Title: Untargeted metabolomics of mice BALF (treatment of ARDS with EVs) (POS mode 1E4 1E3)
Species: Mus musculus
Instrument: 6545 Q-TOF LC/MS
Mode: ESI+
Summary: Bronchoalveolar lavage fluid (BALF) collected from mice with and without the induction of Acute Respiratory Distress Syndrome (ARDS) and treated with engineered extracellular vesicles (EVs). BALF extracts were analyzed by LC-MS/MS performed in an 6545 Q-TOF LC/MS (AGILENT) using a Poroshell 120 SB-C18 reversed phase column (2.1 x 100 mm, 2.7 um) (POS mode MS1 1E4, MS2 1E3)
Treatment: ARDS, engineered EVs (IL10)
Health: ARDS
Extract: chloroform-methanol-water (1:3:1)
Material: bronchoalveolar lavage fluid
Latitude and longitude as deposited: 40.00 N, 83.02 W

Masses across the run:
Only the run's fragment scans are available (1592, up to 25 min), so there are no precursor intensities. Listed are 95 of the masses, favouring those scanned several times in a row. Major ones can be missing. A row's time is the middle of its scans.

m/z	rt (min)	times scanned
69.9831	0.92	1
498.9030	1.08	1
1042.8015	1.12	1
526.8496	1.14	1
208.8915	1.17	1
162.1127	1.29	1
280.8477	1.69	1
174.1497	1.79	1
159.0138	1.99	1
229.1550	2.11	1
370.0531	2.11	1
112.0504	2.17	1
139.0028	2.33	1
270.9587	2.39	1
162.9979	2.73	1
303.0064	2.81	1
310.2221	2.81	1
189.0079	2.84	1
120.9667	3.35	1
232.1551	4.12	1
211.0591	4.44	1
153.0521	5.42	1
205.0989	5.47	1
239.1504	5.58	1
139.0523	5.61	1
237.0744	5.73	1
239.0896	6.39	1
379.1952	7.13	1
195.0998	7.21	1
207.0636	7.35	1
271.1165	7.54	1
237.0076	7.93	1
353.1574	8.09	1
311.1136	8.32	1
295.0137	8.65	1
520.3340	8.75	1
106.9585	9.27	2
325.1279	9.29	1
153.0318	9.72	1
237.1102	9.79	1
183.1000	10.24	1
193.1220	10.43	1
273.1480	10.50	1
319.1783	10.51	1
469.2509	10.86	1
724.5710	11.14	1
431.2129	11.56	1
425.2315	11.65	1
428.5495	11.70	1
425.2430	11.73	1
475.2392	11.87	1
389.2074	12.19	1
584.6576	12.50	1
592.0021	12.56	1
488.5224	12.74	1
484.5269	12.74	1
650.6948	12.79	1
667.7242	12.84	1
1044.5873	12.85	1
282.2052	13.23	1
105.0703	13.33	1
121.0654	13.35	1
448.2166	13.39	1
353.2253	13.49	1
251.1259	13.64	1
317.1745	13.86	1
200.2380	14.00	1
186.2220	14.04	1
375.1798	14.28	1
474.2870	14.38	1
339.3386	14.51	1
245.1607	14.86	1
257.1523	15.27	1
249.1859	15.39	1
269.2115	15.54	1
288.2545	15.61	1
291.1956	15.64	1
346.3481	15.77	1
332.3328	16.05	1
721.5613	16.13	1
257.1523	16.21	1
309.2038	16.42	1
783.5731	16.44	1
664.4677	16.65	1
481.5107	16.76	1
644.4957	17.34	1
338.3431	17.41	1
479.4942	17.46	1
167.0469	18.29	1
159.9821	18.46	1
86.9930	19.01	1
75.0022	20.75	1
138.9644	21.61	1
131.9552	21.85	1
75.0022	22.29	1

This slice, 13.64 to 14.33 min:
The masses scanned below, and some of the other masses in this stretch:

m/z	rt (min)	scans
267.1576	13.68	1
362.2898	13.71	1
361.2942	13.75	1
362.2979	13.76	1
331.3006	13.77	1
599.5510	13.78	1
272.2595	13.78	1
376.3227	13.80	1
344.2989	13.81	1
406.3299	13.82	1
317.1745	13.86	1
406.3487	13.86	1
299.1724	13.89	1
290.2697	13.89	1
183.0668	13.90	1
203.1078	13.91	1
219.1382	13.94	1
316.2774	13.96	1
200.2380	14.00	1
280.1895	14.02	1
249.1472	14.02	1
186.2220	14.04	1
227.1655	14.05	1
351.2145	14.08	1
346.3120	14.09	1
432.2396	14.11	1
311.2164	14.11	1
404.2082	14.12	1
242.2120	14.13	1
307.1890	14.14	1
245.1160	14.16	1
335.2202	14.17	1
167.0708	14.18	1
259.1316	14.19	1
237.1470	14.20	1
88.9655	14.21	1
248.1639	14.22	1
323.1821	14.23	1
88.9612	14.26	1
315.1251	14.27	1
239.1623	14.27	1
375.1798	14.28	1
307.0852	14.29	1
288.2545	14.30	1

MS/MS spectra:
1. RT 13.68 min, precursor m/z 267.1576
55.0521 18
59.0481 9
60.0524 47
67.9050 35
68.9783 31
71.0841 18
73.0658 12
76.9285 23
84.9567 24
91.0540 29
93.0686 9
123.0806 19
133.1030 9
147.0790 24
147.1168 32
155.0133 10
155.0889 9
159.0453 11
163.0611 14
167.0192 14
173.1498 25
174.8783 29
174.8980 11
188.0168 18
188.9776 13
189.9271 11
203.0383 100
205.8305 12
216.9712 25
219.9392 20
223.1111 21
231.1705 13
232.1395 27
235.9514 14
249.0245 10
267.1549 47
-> Unassigned.

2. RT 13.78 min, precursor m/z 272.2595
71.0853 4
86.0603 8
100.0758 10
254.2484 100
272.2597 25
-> C16H34NO2+; most likely C16H33NO2 as [M+H]+. No structure assigned.
Structure candidates for C16H33NO2 [M+H]+, most likely first:
CCCCCCCCCCCCN1CCOC(O)C1 (in silico), p=11%
not listed, p=89%
Peak assignments:
86.0603 C4H8NO+
100.0758 C5H10NO+
254.2484 C16H32NO+ (loss of H2O)
272.2597 C16H34NO2+ precursor

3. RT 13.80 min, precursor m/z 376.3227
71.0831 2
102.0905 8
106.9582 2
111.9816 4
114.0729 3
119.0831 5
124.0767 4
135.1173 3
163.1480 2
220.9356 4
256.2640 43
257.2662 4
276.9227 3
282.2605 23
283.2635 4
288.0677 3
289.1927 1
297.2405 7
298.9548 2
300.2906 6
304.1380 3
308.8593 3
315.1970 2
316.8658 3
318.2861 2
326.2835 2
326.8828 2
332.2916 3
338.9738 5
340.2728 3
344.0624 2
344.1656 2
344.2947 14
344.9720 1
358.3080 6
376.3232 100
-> The ion is C24H42NO2+.
Peak assignments:
124.0767 C7H10NO+
135.1173 C10H15+
256.2640 C16H34NO+
300.2906 C18H38NO2+ (loss of C6H4)
326.2835 C23H36N+
344.2947 C23H38NO+ (loss of CH4O)
376.3232 C24H42NO2+ precursor

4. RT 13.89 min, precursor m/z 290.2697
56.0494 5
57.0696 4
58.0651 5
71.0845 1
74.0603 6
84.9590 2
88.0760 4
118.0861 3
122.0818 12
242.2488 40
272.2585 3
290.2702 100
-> The ion is C16H36NO3+. Likely class: Organonitrogen compounds.
Peak assignments:
56.0494 C3H6N+
57.0696 C4H9+
58.0651 C3H8N+
74.0603 C3H8NO+
88.0760 C4H10NO+
118.0861 C5H12NO2+
122.0818 C4H12NO3+
242.2488 C15H32NO+ (loss of CH4O2)
272.2585 C16H34NO2+ (loss of H2O)
290.2702 C16H36NO3+ precursor

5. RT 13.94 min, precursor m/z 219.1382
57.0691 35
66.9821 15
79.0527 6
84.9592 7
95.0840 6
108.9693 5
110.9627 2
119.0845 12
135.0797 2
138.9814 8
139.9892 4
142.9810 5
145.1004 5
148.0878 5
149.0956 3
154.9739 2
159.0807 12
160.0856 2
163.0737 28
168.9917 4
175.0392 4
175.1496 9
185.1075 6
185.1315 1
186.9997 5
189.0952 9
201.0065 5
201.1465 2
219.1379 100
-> Ion formula probably C14H19O2+. A better scan would help confirm this.

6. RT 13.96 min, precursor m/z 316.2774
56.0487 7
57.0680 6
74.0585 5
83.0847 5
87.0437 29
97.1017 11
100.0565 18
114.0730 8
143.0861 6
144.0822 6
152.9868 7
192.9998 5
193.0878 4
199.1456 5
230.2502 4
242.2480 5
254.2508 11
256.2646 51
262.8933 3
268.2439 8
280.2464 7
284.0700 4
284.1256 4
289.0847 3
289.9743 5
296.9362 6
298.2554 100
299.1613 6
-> No annotation.

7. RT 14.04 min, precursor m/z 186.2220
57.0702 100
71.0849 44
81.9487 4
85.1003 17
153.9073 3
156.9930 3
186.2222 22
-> The ion is C12H28N+. May be an in-source fragment.
Peak assignments:
57.0702 C4H9+
71.0849 C5H11+
186.2222 C12H28N+ precursor

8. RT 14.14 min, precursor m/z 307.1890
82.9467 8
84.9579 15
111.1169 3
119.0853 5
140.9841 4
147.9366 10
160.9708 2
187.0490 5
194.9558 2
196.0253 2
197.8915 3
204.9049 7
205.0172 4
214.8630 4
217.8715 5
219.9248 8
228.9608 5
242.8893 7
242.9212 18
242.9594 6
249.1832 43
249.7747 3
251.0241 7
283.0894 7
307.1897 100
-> Ion formula probably C16H28NaO4+.

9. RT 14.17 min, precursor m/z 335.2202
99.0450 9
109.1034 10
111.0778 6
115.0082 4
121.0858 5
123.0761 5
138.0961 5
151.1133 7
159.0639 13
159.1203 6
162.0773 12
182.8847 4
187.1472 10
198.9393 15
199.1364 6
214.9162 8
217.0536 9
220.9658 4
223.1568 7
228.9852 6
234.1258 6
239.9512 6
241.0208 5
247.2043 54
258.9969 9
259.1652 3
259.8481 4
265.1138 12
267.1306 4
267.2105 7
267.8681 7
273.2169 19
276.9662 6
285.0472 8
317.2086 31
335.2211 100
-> Ion formula probably C18H32NaO4+.

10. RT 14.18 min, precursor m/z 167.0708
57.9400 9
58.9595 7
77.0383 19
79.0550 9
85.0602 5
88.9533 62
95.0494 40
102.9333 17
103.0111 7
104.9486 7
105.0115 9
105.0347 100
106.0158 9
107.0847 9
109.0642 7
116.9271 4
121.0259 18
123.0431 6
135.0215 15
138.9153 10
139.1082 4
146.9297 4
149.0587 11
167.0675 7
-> C9H11O3+; most likely C9H10O3 as [M+H]+. No structure assigned. A better scan would help confirm this.
Structure candidates for C9H10O3 [M+H]+, most likely first:
2-Hydroxyethyl benzoate, O=C(OCCO)c1ccccc1, p=9%
Homovanillin, COc1cc(CC=O)ccc1O, p=5%
1,7-dimethoxyhepta-2,5-diyn-4-one, COCC#CC(=O)C#CCOC, p=5%
not listed, p=81%
Peak assignments:
77.0383 C6H5+ (loss of C3H6O3)
79.0550 C6H7+ (loss of C3H4O3)
95.0494 C6H7O+ (loss of C3H4O2)
105.0347 C7H5O+ (loss of C2H6O2)
109.0642 C7H9O+ (loss of C2H2O2)

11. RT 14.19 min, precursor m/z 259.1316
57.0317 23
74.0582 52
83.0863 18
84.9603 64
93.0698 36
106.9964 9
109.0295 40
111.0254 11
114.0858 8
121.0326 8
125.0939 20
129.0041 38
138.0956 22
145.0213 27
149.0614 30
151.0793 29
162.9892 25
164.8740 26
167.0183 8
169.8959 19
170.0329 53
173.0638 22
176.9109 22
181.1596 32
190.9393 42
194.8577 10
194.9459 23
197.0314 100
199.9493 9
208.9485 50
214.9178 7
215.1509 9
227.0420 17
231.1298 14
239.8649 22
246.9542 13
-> Unknown.

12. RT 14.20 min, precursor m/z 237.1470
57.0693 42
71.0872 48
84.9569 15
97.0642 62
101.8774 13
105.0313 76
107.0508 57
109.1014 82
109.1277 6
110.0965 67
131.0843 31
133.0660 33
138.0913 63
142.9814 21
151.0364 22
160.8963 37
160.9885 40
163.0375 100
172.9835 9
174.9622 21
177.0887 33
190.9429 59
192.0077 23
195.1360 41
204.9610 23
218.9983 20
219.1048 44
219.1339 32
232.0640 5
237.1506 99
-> Neutral losses: C2H2O to 195.1360.

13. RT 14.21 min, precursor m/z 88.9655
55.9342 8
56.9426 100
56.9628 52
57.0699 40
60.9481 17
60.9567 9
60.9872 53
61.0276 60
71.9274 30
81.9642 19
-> Likely inorganic or metal-containing ion.

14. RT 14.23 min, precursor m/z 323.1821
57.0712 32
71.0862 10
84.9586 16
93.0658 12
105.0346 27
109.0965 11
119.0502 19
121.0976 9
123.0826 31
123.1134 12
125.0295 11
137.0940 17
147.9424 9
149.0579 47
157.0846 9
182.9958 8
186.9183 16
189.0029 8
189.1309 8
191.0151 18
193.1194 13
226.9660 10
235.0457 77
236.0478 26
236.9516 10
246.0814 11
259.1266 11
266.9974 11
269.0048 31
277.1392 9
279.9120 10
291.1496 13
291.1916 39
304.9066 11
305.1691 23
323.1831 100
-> Neutral losses: C2H6O to 277.1392.

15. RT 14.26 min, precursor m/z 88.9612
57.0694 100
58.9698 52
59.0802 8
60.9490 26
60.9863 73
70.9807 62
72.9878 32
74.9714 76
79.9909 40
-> Likely inorganic or metal-containing ion.

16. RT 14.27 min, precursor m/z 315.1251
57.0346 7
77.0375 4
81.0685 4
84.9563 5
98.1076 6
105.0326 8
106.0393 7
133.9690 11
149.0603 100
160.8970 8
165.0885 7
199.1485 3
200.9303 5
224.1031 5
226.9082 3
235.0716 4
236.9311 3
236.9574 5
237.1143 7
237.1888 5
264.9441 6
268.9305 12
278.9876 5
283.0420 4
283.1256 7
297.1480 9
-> Ion formula probably C18H19O5+.
Structure candidates for C18H18O5 [M+H]+, most likely first:
Diethylene glycol dibenzoate, O=C(OCCOCCOC(=O)c1ccccc1)c1ccccc1, p=15%
not listed, p=85%
Peak assignments:
57.0346 C3H5O+
149.0603 C9H9O2+

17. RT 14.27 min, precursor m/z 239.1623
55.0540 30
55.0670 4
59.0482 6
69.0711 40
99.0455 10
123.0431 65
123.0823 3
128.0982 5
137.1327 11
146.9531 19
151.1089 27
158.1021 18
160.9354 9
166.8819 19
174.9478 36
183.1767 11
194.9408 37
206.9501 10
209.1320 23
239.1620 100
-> Not annotated.

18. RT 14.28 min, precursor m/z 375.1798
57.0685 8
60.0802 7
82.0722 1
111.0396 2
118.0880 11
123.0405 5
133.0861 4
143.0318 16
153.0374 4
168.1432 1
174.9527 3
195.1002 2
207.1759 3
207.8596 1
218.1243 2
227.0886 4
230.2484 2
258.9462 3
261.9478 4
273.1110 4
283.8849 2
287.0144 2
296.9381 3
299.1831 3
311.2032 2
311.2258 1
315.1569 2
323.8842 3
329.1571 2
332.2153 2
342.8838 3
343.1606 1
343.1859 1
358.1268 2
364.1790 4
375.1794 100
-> Ion formula probably C19H28NaO6+.

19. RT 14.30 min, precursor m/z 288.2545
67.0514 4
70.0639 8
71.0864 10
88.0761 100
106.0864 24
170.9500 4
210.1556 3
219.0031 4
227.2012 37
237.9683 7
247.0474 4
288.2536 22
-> [M+H]+ of C16H33NO3; a weak lead is Lauryl diethanolamide, CCCCCCCCCCCC(=O)N(CCO)CCO or something close to it. Likely class: Fatty Acyls. A better scan would help confirm this.
Peak assignments:
71.0864 C5H11+
88.0761 C4H10NO+
106.0864 C4H12NO2+
227.2012 C14H27O2+ (loss of C2H7NO)
288.2536 C16H34NO3+ precursor

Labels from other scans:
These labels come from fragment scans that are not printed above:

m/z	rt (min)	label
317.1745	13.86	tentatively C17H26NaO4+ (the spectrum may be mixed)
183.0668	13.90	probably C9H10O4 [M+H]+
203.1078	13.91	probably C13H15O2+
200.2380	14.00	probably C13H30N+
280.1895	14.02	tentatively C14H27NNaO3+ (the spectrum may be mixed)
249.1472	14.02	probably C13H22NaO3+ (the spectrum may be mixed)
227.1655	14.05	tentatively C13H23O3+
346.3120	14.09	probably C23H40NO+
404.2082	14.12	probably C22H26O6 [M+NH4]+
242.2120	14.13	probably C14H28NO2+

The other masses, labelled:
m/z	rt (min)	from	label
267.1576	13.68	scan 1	not assigned
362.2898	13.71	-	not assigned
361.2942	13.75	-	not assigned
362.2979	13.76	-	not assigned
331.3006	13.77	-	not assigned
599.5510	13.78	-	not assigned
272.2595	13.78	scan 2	probably C16H33NO2 [M+H]+
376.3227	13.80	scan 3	C24H42NO2+
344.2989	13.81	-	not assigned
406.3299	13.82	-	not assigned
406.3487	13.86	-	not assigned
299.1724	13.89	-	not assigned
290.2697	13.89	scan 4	C16H36NO3+
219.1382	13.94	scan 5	tentatively C14H19O2+
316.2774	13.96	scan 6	not assigned
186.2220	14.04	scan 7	probably C12H28N+
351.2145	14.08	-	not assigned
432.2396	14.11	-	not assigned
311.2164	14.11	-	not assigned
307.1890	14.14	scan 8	tentatively C16H28NaO4+
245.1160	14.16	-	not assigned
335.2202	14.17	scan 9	tentatively C18H32NaO4+
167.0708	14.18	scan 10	probably C9H10O3 [M+H]+
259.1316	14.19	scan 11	not assigned
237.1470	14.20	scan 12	not assigned
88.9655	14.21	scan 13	probably an inorganic or metal-containing ion
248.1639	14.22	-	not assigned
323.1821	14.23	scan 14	not assigned
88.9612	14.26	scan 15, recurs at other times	probably an inorganic or metal-containing ion (perhaps background, or a peak's tail)
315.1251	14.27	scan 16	tentatively C18H19O5+
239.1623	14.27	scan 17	not assigned
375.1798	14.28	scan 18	tentatively C19H28NaO6+
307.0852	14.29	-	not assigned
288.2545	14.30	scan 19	tentatively Lauryl diethanolamide or an isomer, C16H33NO3 [M+H]+, usually a lab contaminant